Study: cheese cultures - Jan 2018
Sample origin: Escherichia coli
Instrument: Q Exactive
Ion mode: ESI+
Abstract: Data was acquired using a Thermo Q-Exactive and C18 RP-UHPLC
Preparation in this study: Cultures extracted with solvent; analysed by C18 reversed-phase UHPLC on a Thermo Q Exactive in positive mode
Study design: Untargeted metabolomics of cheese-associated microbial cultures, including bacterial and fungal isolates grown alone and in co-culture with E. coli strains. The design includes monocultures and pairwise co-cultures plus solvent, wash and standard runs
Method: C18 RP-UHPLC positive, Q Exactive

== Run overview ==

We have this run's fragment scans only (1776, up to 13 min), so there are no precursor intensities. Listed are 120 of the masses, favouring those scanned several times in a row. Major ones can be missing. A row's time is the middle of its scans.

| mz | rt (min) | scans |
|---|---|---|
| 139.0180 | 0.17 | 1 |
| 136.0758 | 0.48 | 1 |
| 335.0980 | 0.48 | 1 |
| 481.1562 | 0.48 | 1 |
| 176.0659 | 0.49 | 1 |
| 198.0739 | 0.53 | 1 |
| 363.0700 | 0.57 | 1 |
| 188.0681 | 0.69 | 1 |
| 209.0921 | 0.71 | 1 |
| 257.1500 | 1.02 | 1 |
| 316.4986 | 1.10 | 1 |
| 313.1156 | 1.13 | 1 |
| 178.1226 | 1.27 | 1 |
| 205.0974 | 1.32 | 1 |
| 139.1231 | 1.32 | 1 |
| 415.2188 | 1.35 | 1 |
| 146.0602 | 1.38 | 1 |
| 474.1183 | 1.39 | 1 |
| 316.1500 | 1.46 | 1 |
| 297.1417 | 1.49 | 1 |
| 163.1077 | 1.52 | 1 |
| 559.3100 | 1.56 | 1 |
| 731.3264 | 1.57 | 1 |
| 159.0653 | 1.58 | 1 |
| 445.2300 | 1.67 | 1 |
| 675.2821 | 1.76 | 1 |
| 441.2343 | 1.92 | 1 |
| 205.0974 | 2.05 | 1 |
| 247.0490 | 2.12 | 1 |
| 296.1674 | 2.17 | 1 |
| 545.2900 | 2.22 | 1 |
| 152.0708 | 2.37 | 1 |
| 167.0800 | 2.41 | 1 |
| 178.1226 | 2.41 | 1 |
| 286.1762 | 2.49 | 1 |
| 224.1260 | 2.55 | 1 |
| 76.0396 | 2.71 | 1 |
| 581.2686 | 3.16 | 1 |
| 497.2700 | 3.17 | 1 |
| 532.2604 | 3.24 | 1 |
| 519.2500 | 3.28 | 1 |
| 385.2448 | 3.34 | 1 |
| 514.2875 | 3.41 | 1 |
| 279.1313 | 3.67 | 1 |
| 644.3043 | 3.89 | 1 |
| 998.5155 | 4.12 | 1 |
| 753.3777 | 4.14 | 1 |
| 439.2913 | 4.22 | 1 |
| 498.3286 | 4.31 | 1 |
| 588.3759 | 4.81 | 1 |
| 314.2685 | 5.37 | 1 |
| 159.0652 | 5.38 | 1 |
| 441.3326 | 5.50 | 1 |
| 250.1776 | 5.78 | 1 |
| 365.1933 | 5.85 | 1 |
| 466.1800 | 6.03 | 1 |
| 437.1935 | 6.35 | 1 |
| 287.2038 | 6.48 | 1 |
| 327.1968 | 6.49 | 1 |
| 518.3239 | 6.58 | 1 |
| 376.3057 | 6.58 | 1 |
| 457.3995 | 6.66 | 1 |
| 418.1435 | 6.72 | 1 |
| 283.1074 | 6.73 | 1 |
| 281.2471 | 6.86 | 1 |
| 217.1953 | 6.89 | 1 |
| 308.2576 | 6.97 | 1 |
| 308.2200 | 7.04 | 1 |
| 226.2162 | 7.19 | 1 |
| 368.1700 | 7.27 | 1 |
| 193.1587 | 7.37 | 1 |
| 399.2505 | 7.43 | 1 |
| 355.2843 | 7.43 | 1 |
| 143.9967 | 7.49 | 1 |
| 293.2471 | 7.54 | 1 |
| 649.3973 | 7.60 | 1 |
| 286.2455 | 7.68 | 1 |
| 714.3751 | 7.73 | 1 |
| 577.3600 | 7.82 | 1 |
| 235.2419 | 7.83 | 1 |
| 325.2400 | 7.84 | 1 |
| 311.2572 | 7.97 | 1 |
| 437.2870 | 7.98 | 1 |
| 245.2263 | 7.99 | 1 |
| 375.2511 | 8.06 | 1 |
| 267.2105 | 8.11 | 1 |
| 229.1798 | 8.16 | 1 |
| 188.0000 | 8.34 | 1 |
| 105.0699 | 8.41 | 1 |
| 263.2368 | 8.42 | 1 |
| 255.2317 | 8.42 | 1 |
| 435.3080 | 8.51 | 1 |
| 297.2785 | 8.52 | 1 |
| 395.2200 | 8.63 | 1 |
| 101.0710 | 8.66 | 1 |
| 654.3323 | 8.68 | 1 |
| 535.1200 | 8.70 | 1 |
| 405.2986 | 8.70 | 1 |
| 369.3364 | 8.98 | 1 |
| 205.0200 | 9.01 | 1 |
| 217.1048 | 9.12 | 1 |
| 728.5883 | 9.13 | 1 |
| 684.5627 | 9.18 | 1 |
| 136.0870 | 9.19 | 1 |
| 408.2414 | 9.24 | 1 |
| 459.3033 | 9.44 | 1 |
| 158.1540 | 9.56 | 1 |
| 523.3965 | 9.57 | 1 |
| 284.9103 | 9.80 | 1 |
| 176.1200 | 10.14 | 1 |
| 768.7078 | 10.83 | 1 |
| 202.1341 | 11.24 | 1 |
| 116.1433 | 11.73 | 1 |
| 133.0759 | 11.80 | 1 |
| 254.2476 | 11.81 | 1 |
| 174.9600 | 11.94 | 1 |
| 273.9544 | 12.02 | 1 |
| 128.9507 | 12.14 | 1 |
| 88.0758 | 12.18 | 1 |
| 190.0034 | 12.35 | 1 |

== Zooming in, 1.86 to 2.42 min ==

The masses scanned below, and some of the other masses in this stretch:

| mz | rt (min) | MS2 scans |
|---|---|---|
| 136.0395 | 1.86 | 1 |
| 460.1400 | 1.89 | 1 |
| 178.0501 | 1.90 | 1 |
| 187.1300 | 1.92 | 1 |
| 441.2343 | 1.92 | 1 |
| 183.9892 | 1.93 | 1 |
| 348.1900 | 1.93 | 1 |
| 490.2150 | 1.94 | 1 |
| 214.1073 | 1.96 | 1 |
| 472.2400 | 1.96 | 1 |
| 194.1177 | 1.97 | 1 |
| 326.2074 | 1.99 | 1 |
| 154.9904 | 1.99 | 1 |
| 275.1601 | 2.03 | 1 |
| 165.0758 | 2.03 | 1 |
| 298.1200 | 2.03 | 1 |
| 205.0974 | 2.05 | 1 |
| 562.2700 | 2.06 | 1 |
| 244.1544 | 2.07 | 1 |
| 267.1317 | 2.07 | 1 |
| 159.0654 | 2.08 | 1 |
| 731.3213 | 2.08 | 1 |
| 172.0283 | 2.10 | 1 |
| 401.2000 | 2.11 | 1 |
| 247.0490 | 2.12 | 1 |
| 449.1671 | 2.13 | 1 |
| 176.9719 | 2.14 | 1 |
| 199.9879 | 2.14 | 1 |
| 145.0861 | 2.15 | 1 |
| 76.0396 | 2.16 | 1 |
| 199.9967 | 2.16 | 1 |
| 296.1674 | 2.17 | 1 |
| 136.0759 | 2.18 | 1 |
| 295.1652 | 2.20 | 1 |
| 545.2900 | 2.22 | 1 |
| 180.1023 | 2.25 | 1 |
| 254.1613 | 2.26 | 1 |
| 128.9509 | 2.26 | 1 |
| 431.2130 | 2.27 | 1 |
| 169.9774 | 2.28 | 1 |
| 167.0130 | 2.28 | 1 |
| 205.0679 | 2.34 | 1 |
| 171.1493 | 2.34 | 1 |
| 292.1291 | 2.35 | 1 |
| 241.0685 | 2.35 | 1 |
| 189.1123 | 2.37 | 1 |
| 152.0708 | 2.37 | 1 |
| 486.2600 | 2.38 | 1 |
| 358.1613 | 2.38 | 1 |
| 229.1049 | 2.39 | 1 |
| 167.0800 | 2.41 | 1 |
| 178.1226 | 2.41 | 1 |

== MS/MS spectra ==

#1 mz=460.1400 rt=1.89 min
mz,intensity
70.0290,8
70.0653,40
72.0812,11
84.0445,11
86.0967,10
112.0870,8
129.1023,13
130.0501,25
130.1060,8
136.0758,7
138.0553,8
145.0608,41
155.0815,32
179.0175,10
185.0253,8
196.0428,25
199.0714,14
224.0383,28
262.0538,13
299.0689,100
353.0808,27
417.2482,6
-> Fragments with one fitting formula: 155.0815 C7H11N2O2+, 145.0608 C5H9N2O3+, 138.0553 C7H8NO2+, 136.0758 C8H10NO+, 130.0501 C5H8NO3+, 129.1023 C6H13N2O+, 112.0870 C5H10N3+, 86.0967 C5H12N+, 84.0445 C4H6NO+, 72.0812 C4H10N+, 70.0653 C4H8N+, 70.0290 C3H4NO+. Formula: undetermined. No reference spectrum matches.

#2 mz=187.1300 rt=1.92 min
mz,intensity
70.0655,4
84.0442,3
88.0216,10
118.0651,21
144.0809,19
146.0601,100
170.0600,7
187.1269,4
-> Formula: undetermined. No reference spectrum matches.

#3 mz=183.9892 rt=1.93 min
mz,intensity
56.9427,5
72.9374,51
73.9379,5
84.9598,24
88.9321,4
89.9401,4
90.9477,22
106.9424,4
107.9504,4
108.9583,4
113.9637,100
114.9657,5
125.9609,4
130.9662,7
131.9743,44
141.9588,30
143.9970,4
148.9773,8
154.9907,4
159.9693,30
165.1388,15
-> Reads as inorganic or metal-containing ion. Estimated probability 0.80.

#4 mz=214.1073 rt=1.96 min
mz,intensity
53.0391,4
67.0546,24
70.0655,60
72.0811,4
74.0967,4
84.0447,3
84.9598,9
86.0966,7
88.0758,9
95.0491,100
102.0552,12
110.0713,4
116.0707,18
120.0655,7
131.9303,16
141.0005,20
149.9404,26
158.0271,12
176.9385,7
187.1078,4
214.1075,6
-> [M+H]+ of C10H15NO4; a weak lead is 2-[[(2E,4E)-hexa-2,4-dienoyl]amino]-3-hydroxybutanoic acid, CC=CC=CC(=O)NC(C(=O)O)C(C)O or something close to it. Estimated probability 0.50.
Possible structures for C10H15NO4 [M+H]+ (probability): 35% 2-[[(2E,4E)-hexa-2,4-dienoyl]amino]-3-hydroxybutanoic acid, CC=CC=CC(=O)NC(C(=O)O)C(C)O; 6% 2-(hexa-2,4-dienoylamino)-4-hydroxybutanoic acid, CC=CC=CC(=O)NC(CCO)C(=O)O; 59% not listed
Annotated peaks: 214.1075 = precursor; 120.0655 = C4H10NO3+ loss of C6H6O; 116.0707 = C5H10NO2+ loss of C5H6O2; 102.0552 = C4H8NO2+; 95.0491 = C6H7O+; 88.0758 = C4H10NO+; 86.0966 = C5H12N+; 70.0655 = C4H8N+; 67.0546 = C5H7+

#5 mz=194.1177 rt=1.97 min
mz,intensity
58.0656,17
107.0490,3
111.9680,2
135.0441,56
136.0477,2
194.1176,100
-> C11H16NO2+; most likely C11H16NO2 as [M]+. No structure assigned. Estimated probability 0.88.
Possible structures for C11H16NO2 [M]+ (probability): 57% (4-carboxyphenyl)methyl-trimethylazanium, C[N+](C)(C)Cc1ccc(C(=O)O)cc1; 6% (3-carboxyphenyl)methyl-trimethylazanium, C[N+](C)(C)Cc1cccc(C(=O)O)c1; 37% not listed
Annotated peaks: 194.1176 = precursor; 135.0441 = C8H7O2+ loss of C3H9N; 107.0490 = C7H7O+ loss of C4H9NO; 58.0656 = C3H8N+

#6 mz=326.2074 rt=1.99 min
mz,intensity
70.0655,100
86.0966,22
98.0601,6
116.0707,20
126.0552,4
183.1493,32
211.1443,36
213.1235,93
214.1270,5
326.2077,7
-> [M+H]+ of C16H27N3O4; a weak lead is Ile-Pro-Pro, CCC(C)C(N)C(=O)N1CCCC1C(=O)N1CCCC1C(=O)O or something close to it. Estimated probability 0.57.
Annotated peaks: 326.2077 = precursor; 213.1235 = C10H17N2O3+; 211.1443 = C11H19N2O2+; 183.1493 = C10H19N2O+; 116.0707 = C5H10NO2+; 98.0601 = C5H8NO+; 86.0966 = C5H12N+; 70.0655 = C4H8N+

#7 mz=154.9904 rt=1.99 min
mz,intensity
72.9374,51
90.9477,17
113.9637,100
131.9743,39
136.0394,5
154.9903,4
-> Reads as inorganic or metal-containing ion. Estimated probability 0.80.

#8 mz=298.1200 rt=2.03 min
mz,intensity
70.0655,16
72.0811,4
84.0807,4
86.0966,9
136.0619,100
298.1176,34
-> Fragments with one fitting formula: 86.0966 C5H12N+, 70.0655 C4H8N+. Formula: undetermined. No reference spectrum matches.

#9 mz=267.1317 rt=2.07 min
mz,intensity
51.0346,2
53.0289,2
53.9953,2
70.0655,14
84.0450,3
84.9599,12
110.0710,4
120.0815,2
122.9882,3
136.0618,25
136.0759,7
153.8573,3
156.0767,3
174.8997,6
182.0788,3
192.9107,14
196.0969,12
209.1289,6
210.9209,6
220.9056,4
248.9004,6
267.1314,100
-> Fragments with one fitting formula: 136.0618 C5H6N5+, 110.0710 C5H8N3+, 84.0450 C4H6NO+, 70.0655 C4H8N+. Formula: undetermined. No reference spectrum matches.

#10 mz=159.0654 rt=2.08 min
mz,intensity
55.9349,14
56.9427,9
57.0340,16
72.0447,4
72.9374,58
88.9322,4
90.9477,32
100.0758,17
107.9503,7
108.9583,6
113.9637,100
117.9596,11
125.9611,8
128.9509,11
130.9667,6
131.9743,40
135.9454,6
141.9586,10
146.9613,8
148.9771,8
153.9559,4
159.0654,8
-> Best ion formula, uncertain: C7H11O4+. The call may need more than this one scan. Some main peaks are unassigned, so the spectrum may be mixed.

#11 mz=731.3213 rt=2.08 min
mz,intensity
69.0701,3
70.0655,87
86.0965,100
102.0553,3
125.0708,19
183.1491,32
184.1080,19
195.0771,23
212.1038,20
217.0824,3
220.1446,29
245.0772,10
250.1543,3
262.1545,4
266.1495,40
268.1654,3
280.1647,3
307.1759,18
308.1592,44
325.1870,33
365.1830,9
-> Fragments with one fitting formula: 125.0708 C6H9N2O+, 86.0965 C5H12N+, 70.0655 C4H8N+. Formula: undetermined. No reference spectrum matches.

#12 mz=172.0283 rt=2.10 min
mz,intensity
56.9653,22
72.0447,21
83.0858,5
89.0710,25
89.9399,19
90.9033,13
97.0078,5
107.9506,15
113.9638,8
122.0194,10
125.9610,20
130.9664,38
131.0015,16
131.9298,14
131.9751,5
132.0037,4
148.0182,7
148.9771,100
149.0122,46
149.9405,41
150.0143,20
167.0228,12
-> Reads as inorganic or metal-containing ion. Estimated probability 0.80.

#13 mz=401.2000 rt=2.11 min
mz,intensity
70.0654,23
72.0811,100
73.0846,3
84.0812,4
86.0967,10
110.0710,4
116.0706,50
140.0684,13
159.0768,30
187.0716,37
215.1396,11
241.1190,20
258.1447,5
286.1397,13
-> Fragments with one fitting formula: 159.0768 C6H11N2O3+, 116.0706 C5H10NO2+, 86.0967 C5H12N+, 72.0811 C4H10N+, 70.0654 C4H8N+. Formula: undetermined. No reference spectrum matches.

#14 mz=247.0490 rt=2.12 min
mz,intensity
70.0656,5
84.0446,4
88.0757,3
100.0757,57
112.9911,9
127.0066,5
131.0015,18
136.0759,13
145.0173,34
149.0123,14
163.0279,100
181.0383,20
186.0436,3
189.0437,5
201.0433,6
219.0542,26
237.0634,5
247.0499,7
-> Reads as metal adduct ion. Estimated probability 0.93.

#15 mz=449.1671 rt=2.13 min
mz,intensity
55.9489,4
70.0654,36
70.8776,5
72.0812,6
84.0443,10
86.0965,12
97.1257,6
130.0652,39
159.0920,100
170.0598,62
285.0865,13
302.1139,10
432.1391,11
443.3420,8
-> [M+H]+ of C20H24N4O8; a weak lead is NC(Cc1c[nH]c2ccccc12)C(=O)NC(CC(=O)O)C(=O)NC(CCC(=O)O)C(=O)O or something close to it. Estimated probability 0.52.
Annotated peaks: 432.1391 = C20H22N3O8+ loss of NH3; 302.1139 = C15H16N3O4+; 285.0865 = C15H13N2O4+; 170.0598 = C11H8NO+; 159.0920 = C10H11N2+; 130.0652 = C9H8N+; 86.0965 = C5H12N+; 84.0443 = C4H6NO+; 72.0812 = C4H10N+; 70.0654 = C4H8N+

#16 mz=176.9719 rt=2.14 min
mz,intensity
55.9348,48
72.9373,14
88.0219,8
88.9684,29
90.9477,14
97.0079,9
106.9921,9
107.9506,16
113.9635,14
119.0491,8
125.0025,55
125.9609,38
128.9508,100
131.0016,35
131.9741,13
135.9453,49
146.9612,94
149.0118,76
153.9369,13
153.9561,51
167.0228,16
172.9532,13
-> Reads as inorganic or metal-containing ion. Estimated probability 0.80.

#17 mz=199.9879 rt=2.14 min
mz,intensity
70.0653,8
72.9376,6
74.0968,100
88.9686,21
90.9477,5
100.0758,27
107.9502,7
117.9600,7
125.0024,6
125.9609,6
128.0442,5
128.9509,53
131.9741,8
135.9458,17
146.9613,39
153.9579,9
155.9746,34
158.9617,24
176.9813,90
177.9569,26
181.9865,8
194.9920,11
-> Reads as inorganic or metal-containing ion. Estimated probability 0.80.

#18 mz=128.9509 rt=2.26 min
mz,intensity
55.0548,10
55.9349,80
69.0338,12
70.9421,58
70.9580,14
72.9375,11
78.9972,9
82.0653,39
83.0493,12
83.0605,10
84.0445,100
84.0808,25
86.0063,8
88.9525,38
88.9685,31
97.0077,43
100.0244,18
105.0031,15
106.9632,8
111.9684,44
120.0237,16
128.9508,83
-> Reads as inorganic or metal-containing ion. Estimated probability 0.80.

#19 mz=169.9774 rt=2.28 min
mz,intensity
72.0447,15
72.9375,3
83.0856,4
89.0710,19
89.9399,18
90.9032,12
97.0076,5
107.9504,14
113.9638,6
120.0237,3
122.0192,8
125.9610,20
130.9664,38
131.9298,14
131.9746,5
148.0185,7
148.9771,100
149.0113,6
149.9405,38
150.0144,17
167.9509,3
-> Reads as inorganic or metal-containing ion. Estimated probability 0.80.

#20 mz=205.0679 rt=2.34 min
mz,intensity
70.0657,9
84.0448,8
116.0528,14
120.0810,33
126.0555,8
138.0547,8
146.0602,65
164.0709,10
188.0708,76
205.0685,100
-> Formula: undetermined. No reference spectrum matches.

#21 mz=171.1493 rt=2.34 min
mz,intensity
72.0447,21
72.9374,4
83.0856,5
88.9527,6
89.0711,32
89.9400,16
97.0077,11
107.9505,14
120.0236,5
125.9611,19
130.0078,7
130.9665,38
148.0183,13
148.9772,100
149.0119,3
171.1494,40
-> Best ion formula, uncertain: C9H19N2O+. Some main peaks are unassigned, so the spectrum may be mixed.

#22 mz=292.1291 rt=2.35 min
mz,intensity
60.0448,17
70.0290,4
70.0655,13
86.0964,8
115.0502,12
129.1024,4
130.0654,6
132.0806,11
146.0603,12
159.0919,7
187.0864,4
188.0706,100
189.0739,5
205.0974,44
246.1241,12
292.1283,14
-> [M+H]+ of C14H17N3O4; probably NC(CO)C(=O)NC(Cc1c[nH]c2ccccc12)C(=O)O or a near isomer. Estimated probability 0.73. Class: Carboxylic acids and derivatives.
Annotated peaks: 292.1283 = precursor; 246.1241 = C13H16N3O2+ loss of CH2O2; 205.0974 = C11H13N2O2+ loss of C3H5NO2; 188.0706 = C11H10NO2+; 187.0864 = C11H11N2O+; 159.0919 = C10H11N2+; 146.0603 = C9H8NO+; 132.0806 = C9H10N+; 130.0654 = C9H8N+; 129.1024 = C6H13N2O+; 115.0502 = C4H7N2O2+; 86.0964 = C5H12N+; 70.0655 = C4H8N+; 70.0290 = C3H4NO+; 60.0448 = C2H6NO+

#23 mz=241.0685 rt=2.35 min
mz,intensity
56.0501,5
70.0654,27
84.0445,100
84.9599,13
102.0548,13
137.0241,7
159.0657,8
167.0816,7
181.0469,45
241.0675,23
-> Neutral losses: C2H4O2 to 181.0469. Fragments with one fitting formula: 167.0816 C8H11N2O2+, 102.0548 C4H8NO2+, 84.0445 C4H6NO+, 70.0654 C4H8N+, 56.0501 C3H6N+. Formula candidates: C7H9N6O4+ 0.18. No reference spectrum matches.

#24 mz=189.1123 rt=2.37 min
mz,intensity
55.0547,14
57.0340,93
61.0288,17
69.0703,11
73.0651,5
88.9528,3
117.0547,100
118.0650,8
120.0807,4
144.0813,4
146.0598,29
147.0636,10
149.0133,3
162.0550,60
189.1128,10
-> C9H17O4+; most likely C9H16O4 as [M+H]+. No structure assigned. Estimated probability 0.85.
Possible structures for C9H16O4 [M+H]+ (probability): 15% (2-ethyl-2-methyl-1,3-dioxolan-4-yl)methyl acetate, CCC1(C)OCC(COC(C)=O)O1; 3% (5,6-dimethyl-1,4-dioxan-2-yl)methyl acetate, CC(=O)OCC1COC(C)C(C)O1; 82% not listed
Annotated peaks: 189.1128 = precursor; 117.0547 = C5H9O3+ loss of C4H8O; 73.0651 = C4H9O+; 69.0703 = C5H9+; 61.0288 = C2H5O2+; 57.0340 = C3H5O+; 55.0547 = C4H7+

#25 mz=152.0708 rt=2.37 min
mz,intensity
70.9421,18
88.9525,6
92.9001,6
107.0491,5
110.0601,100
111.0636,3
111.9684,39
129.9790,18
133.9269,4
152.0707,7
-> [M+H]+ of C8H9NO2, probably Acetaminophen, CC(=O)Nc1ccc(O)cc1. Estimated probability 0.74.
Possible structures for C8H9NO2 [M+H]+ (probability): 74% Acetaminophen, CC(=O)Nc1ccc(O)cc1; 5% 2-Acetamidophenol, CC(=O)Nc1ccccc1O; 21% not listed
Annotated peaks: 152.0707 = precursor; 110.0601 = C6H8NO+ loss of C2H2O; 107.0491 = C7H7O+ loss of CH3NO

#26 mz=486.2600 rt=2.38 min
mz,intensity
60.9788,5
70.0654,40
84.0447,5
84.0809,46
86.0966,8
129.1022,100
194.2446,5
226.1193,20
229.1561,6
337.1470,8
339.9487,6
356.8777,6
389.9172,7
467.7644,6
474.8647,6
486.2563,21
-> Fragments with one fitting formula: 129.1022 C6H13N2O+, 86.0966 C5H12N+, 84.0809 C5H10N+, 70.0654 C4H8N+. Formula candidates: C26H36N3O6+ 0.37. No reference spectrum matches.

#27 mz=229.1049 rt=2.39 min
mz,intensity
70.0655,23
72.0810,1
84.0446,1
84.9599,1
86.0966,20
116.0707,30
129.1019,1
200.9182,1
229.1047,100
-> Fragments with one fitting formula: 86.0966 C5H12N+, 70.0655 C4H8N+. Formula: undetermined. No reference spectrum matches.

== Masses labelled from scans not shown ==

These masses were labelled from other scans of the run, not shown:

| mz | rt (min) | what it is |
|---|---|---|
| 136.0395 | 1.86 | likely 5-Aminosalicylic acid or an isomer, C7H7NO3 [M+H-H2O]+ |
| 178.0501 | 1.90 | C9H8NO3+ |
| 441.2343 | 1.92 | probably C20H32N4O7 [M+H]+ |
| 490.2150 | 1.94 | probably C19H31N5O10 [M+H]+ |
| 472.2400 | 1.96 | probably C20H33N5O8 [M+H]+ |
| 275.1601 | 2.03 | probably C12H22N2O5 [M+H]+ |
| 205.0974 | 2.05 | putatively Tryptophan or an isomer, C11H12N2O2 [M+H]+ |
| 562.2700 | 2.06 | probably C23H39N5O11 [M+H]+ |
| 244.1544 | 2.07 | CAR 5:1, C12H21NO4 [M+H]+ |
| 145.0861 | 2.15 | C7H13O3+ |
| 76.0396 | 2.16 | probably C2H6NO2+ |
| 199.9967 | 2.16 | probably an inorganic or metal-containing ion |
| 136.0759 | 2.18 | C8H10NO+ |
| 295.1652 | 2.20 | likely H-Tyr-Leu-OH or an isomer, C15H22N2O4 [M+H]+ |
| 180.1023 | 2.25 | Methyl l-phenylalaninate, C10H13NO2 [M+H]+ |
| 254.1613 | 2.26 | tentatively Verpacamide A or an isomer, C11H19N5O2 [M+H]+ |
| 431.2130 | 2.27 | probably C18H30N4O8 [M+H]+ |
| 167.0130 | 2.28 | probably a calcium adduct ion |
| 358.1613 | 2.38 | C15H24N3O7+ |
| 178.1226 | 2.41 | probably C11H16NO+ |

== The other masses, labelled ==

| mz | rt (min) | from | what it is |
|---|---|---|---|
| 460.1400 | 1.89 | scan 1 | unlabelled |
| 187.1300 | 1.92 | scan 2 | unlabelled |
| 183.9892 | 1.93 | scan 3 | probably an inorganic or metal-containing ion |
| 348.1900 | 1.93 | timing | probably [M+Na]+ of the molecule that gives 326.2074 (tentatively Ile-Pro-Pro or an isomer) |
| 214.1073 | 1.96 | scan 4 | tentatively 2-[[(2E,4E)-hexa-2,4-dienoyl]amino]-3-hydroxybutanoic acid or an isomer, C10H15NO4 [M+H]+ |
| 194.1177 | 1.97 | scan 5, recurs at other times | probably C11H16NO2 [M]+ (perhaps background, or a peak's tail) |
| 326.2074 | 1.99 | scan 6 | tentatively Ile-Pro-Pro or an isomer, C16H27N3O4 [M+H]+ |
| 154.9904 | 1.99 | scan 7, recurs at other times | probably an inorganic or metal-containing ion (perhaps background, or a peak's tail) |
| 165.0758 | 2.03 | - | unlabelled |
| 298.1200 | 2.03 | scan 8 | unlabelled |
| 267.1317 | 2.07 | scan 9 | unlabelled |
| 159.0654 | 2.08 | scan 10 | tentatively C7H11O4+ (the spectrum may be mixed) |
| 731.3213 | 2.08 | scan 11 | unlabelled |
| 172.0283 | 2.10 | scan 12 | probably an inorganic or metal-containing ion |
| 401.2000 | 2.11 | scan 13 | unlabelled |
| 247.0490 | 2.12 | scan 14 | probably a metal adduct ion |
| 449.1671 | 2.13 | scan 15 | tentatively NC(Cc1c[nH]c2ccccc12)C(=O)NC(CC(=O)O)C(=O)NC(CCC(=O)O)C(=O)O or an isomer, C20H24N4O8 [M+H]+ |
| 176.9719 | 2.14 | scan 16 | probably an inorganic or metal-containing ion |
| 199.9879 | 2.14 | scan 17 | probably an inorganic or metal-containing ion |
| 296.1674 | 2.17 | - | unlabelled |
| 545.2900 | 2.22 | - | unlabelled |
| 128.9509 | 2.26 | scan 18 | probably an inorganic or metal-containing ion |
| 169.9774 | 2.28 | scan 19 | probably an inorganic or metal-containing ion |
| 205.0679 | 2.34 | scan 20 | unlabelled |
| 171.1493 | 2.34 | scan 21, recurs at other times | tentatively C9H19N2O+ (the spectrum may be mixed) (perhaps background, or a peak's tail) |
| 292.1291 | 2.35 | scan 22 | likely NC(CO)C(=O)NC(Cc1c[nH]c2ccccc12)C(=O)O or an isomer, C14H17N3O4 [M+H]+ |
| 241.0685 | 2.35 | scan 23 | unlabelled |
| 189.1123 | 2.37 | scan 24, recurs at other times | probably C9H16O4 [M+H]+ (perhaps background, or a peak's tail) |
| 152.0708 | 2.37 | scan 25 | likely Acetaminophen, C8H9NO2 [M+H]+ |
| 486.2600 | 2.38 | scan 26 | unlabelled |
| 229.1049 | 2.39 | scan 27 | unlabelled |
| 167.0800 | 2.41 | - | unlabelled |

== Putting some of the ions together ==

- At 1.99 min, 2 masses probably come from one molecule, tentatively Ile-Pro-Pro or an isomer (C16H27N3O4): 326.2074 [M+H]+ and 348.1900 [M+Na]+.